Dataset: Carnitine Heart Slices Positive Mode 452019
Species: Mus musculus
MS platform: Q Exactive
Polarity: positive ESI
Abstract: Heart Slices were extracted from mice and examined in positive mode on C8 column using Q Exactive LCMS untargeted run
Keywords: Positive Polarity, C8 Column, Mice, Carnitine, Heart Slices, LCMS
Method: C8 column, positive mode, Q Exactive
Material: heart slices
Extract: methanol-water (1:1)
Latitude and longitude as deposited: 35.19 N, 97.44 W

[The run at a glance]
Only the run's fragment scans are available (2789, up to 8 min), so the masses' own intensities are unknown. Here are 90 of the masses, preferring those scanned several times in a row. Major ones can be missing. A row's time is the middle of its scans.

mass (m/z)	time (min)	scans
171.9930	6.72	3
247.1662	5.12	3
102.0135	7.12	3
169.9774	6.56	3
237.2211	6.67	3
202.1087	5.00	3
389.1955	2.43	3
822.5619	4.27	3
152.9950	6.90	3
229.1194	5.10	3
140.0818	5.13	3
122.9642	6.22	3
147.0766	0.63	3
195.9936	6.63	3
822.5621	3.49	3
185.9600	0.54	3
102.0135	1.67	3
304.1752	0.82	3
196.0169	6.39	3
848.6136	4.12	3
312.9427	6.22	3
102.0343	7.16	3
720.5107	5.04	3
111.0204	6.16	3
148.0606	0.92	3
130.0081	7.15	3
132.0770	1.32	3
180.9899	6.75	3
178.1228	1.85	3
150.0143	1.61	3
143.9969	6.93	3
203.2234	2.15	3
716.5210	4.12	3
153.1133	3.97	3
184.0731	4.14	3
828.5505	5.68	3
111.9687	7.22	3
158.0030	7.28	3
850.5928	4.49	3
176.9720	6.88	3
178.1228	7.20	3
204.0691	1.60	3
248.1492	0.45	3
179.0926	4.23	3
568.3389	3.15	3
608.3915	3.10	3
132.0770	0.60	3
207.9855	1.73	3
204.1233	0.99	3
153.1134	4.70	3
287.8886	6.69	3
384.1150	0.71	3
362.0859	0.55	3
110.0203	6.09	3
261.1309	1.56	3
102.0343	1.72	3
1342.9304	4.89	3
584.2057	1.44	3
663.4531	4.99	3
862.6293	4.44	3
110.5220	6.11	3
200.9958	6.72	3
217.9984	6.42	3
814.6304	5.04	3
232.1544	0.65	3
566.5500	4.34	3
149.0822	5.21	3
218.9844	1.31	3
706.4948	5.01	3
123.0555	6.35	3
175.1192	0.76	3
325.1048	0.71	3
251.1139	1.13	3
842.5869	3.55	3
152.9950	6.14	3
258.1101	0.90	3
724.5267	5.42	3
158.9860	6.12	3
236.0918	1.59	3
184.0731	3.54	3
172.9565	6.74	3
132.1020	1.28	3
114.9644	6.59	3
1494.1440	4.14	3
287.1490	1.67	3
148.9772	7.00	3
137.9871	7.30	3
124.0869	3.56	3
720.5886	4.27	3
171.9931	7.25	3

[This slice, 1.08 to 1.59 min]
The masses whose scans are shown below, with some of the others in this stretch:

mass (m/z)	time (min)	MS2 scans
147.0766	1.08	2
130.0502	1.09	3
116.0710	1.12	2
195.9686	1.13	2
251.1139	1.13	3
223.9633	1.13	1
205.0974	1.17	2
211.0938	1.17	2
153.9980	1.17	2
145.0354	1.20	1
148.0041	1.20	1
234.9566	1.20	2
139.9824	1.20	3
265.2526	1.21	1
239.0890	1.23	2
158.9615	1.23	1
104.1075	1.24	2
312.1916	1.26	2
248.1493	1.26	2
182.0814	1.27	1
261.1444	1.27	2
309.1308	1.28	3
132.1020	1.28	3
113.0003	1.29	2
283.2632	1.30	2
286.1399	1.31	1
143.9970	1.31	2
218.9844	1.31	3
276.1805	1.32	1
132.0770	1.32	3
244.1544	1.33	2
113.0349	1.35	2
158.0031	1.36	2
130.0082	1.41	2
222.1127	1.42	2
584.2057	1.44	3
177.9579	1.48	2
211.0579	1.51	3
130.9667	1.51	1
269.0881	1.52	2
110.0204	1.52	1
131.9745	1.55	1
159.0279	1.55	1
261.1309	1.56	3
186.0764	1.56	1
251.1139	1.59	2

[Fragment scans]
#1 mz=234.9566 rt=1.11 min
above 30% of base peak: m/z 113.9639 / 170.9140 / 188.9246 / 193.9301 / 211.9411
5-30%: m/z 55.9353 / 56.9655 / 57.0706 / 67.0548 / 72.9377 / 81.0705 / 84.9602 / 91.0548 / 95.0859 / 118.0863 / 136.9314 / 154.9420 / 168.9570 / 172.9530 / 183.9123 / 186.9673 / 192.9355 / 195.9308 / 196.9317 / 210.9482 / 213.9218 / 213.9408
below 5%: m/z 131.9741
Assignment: Likely inorganic or metal-containing ion.

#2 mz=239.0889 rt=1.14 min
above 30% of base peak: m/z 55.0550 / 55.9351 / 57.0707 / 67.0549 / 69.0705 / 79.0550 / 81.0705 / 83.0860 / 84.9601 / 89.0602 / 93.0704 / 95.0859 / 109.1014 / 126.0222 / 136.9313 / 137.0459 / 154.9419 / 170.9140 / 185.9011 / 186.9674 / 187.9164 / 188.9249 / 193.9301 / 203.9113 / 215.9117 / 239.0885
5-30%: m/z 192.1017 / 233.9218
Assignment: Best ion formula, uncertain: C10H16NaO5+. The call may need more than this one scan.

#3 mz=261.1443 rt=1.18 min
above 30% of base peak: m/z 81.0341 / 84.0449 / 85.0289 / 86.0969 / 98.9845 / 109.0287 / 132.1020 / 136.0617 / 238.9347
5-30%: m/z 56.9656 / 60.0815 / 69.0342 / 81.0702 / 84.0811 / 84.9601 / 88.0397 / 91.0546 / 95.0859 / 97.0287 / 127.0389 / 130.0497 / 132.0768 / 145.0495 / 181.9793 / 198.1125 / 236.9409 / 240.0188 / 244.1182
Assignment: Best ion formula, uncertain: C11H21N2O5+.
Annotated peaks: 244.1182 = C11H18NO5+ loss of NH3 | 198.1125 = C10H16NO3+ loss of CH5NO2 | 145.0495 = C6H9O4+ loss of C5H12N2O | 136.0617 = C4H10NO4+ loss of C7H11NO | 132.1020 = C6H14NO2+ loss of C5H7NO3 | 130.0497 = C5H8NO3+ loss of C6H13NO2 | 127.0389 = C6H7O3+ loss of C5H14N2O2 | 109.0287 = C6H5O2+ | 97.0287 = C5H5O2+ loss of C6H16N2O3 | 95.0859 = C7H11+ loss of C4H10N2O5 | 91.0546 = C7H7+ | 88.0397 = C3H6NO2+ loss of C8H15NO3 | 86.0969 = C5H12N+ loss of C6H9NO5 | 85.0289 = C4H5O2+ loss of C7H16N2O3 | 84.0811 = C5H10N+ loss of C6H11NO5 | 84.0449 = C4H6NO+ loss of C7H15NO4 | 81.0702 = C6H9+ loss of C5H12N2O5 | 81.0341 = C5H5O+ loss of C6H16N2O4 | 69.0342 = C4H5O+ loss of C7H16N2O4 | 60.0815 = C3H10N+
Structure candidates for C11H20N2O5 [M+H]+, most likely first: gamma-Glu-Ile, CCC(C)C(NC(=O)CCC(N)C(=O)O)C(=O)O 0.22 | 2-[[(4S)-4-amino-4-carboxybutanoyl]amino]hexanoic acid, CCCCC(NC(=O)CCC(N)C(=O)O)C(=O)O 0.08 | gamma-Glutamylleucine, CC(C)CC(NC(=O)CCC(N)C(=O)O)C(=O)O 0.06 | something else 0.64

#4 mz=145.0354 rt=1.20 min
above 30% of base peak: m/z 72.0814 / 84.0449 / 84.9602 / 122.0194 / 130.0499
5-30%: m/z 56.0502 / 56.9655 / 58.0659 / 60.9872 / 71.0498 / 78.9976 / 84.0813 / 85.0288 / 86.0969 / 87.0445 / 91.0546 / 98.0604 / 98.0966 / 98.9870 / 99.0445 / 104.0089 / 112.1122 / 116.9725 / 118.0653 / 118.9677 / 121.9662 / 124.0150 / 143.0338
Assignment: By mass alone: 87.0445 C4H7O2+, 85.0288 C4H5O2+. No confident formula. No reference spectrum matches.

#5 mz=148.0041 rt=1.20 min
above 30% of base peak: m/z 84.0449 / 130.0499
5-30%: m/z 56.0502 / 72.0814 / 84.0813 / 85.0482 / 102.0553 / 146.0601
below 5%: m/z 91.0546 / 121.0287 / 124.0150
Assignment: Best ion formula, uncertain: C2H7NNaO3S+. This ion alone may not settle the call. Some main peaks are unassigned, so the spectrum may be mixed.

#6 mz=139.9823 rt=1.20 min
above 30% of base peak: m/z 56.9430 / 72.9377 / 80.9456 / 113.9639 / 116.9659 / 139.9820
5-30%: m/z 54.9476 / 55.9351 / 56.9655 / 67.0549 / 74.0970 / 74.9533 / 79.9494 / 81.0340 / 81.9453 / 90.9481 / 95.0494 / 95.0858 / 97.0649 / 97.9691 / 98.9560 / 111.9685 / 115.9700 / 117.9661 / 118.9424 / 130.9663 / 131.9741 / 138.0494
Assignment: Likely inorganic or metal-containing ion.

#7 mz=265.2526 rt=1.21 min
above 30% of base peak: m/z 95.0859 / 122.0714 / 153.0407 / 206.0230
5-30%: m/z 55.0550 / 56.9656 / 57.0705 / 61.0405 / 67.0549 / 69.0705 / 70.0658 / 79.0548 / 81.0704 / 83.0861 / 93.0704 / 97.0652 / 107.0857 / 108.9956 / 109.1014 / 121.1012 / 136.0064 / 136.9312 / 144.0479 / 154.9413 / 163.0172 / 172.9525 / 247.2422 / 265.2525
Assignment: Neutral losses: H2O to 247.2422. By mass alone: 121.1012 C9H13+, 109.1014 C8H13+, 107.0857 C8H11+, 97.0652 C6H9O+, 95.0859 C7H11+, 93.0704 C7H9+, 83.0861 C6H11+, 81.0704 C6H9+, 79.0548 C6H7+, 69.0705 C5H9+, 67.0549 C5H7+, 57.0705 C4H9+, 55.0550 C4H7+. No confident formula. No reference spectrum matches.

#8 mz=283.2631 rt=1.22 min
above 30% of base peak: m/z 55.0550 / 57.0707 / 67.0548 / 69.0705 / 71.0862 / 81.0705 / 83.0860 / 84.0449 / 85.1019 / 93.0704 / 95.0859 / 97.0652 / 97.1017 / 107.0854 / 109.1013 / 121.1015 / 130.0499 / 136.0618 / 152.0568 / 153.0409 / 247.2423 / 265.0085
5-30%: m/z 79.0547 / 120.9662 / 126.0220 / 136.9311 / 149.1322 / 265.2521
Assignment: Neutral losses: 2 H2O to 247.2423. By mass alone: 109.1013 C8H13+, 97.1017 C7H13+, 97.0652 C6H9O+, 95.0859 C7H11+, 85.1019 C6H13+, 83.0860 C6H11+, 81.0705 C6H9+, 79.0547 C6H7+, 71.0862 C5H11+, 69.0705 C5H9+, 67.0548 C5H7+, 57.0707 C4H9+, 55.0550 C4H7+. No confident formula. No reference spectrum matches.

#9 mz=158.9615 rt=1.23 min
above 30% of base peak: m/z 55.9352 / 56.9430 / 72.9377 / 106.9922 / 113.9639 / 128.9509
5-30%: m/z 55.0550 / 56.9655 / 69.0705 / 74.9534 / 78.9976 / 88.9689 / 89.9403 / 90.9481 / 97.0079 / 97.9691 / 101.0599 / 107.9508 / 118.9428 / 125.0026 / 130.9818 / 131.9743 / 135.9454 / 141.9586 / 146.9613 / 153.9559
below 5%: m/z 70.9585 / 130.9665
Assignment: Likely salt cluster ion.

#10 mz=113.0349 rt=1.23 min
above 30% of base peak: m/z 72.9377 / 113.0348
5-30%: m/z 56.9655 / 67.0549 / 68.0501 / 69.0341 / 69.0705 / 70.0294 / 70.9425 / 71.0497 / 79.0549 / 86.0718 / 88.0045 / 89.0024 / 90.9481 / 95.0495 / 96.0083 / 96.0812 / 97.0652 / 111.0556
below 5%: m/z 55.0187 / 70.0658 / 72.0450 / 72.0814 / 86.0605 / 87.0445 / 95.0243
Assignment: Best ion formula, uncertain: C4H5N2O2+. This scan alone may not settle the call.

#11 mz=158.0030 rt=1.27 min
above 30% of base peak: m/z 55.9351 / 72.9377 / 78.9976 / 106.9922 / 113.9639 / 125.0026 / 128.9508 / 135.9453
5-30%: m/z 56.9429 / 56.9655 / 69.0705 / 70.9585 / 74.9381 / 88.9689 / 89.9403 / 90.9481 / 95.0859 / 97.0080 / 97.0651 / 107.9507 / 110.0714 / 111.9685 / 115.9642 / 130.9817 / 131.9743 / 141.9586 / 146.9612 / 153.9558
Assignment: Likely inorganic or metal-containing ion.

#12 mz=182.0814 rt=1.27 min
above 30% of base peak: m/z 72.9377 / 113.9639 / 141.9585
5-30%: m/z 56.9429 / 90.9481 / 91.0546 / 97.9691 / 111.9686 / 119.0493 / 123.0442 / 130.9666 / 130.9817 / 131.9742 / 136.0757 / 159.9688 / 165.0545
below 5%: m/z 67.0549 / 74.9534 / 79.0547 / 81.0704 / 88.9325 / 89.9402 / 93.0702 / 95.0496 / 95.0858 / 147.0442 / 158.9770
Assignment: Ion formula C9H12NO3+; adduct and structure open. Some main peaks are unassigned, so the spectrum may be mixed.

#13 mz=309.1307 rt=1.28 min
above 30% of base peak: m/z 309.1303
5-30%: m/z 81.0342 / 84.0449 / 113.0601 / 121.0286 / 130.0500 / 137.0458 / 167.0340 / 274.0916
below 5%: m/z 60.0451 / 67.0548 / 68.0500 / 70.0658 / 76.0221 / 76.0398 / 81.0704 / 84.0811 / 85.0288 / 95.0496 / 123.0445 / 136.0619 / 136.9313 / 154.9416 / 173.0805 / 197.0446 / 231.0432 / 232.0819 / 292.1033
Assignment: By mass alone: 130.0500 C5H8NO3+, 123.0445 C7H7O2+, 113.0601 C6H9O2+, 95.0496 C6H7O+, 85.0288 C4H5O2+, 84.0811 C5H10N+, 84.0449 C4H6NO+, 81.0704 C6H9+, 81.0342 C5H5O+, 76.0398 C2H6NO2+, 70.0658 C4H8N+, 68.0500 C4H6N+, 67.0548 C5H7+, 60.0451 C2H6NO+. No confident formula. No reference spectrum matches.

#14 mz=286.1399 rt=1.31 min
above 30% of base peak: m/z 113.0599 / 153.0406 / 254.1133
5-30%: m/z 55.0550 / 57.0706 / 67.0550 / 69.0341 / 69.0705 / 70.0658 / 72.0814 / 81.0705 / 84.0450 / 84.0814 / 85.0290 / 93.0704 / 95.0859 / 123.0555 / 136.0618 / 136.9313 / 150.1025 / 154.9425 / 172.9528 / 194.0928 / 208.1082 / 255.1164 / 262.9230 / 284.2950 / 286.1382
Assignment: Best ion formula, uncertain: C12H20N3O5+. The call may need more than this one scan.
Annotated peaks: 286.1382 = C12H20N3O5+ precursor | 254.1133 = C11H16N3O4+ loss of CH4O | 208.1082 = C10H14N3O2+ loss of C2H6O3 | 194.0928 = C9H12N3O2+ loss of C3H8O3 | 150.1025 = C8H12N3+ loss of C4H8O5 | 136.0618 = C4H10NO4+ loss of C8H10N2O | 123.0555 = C6H7N2O+ loss of C6H13NO4 | 113.0599 = C6H9O2+ loss of C6H11N3O3 | 95.0859 = C7H11+ loss of C5H9N3O5 | 93.0704 = C7H9+ loss of C5H11N3O5 | 85.0290 = C4H5O2+ | 84.0814 = C5H10N+ | 84.0450 = C4H6NO+ | 81.0705 = C6H9+ | 72.0814 = C4H10N+ | 70.0658 = C4H8N+ | 69.0705 = C5H9+ | 69.0341 = C4H5O+ | 67.0550 = C5H7+ | 57.0706 = C4H9+ | 55.0550 = C4H7+

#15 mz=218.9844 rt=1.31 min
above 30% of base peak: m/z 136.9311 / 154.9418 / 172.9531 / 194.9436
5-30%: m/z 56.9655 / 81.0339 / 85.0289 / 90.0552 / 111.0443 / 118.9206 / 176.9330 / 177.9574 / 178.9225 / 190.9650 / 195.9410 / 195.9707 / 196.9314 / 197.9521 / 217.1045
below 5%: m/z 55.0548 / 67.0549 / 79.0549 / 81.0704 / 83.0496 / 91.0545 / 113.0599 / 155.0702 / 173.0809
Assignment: Likely inorganic or metal-containing ion.

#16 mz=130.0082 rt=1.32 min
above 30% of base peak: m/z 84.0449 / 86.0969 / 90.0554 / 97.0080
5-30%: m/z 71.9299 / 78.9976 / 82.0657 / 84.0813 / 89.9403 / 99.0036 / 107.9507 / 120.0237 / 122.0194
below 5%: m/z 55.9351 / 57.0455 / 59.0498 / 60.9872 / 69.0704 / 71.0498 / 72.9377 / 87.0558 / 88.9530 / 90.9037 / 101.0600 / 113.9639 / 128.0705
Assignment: No confident formula. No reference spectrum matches.

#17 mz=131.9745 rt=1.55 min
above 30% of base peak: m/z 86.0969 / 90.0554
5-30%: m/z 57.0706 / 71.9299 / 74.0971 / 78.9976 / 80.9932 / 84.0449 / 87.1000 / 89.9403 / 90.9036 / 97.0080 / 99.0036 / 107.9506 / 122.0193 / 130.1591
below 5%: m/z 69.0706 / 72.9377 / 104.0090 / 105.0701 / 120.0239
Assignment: No confident formula. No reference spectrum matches.

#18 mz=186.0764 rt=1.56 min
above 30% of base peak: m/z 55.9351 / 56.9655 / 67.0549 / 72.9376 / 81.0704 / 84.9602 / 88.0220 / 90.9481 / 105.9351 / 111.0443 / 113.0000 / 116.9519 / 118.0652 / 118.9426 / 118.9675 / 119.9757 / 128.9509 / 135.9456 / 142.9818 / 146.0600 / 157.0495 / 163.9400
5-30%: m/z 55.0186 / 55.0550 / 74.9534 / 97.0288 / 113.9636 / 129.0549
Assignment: Best ion formula, uncertain: C8H12NO4+. The call may need more than this one scan. Some main peaks are unassigned, so the spectrum may be mixed.

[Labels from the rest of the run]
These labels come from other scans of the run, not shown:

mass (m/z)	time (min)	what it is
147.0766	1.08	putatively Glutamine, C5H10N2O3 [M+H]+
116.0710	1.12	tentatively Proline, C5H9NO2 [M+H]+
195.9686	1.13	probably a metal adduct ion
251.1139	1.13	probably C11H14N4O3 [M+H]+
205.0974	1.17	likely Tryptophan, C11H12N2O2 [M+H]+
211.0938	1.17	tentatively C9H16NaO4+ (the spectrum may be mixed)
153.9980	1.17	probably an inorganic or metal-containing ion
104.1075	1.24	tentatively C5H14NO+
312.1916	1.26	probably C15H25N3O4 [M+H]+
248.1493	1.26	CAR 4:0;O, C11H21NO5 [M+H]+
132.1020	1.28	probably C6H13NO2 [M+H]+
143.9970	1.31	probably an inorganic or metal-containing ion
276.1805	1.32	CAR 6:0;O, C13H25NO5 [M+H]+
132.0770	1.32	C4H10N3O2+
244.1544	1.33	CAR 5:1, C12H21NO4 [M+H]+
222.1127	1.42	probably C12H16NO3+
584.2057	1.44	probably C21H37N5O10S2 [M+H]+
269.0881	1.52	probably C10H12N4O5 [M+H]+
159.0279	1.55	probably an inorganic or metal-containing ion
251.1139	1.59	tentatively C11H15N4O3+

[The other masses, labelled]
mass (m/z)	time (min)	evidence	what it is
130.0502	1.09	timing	probably [M+H-NH3]+ of the molecule that gives 147.0766 (putatively Glutamine)
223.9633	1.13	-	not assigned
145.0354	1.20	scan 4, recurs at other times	not assigned (perhaps background, or a peak's tail)
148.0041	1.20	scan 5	tentatively C2H7NNaO3S+ (the spectrum may be mixed)
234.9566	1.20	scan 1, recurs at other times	probably an inorganic or metal-containing ion (perhaps background, or a peak's tail)
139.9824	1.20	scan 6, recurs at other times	probably an inorganic or metal-containing ion (perhaps background, or a peak's tail)
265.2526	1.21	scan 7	not assigned
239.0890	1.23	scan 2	tentatively C10H16NaO5+
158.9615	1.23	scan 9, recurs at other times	probably a salt cluster ion (perhaps background, or a peak's tail)
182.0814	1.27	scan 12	probably C9H12NO3+ (the spectrum may be mixed)
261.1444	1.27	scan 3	tentatively C11H21N2O5+
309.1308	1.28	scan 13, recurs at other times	not assigned (perhaps background, or a peak's tail)
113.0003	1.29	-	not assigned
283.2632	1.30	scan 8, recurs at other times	not assigned (perhaps background, or a peak's tail)
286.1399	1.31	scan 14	tentatively C12H20N3O5+
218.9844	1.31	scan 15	probably an inorganic or metal-containing ion
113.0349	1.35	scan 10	tentatively C4H5N2O2+
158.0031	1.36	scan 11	probably an inorganic or metal-containing ion
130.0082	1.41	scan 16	not assigned
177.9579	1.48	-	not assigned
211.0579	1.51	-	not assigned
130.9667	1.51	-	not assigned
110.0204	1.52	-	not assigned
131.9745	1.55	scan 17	not assigned
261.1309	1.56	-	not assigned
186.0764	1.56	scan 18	tentatively C8H12NO4+ (the spectrum may be mixed)

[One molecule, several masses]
- At 1.08 min, 2 masses probably come from one molecule, putatively Glutamine (C5H10N2O3): 147.0766 [M+H]+ and 130.0502 [M+H-NH3]+.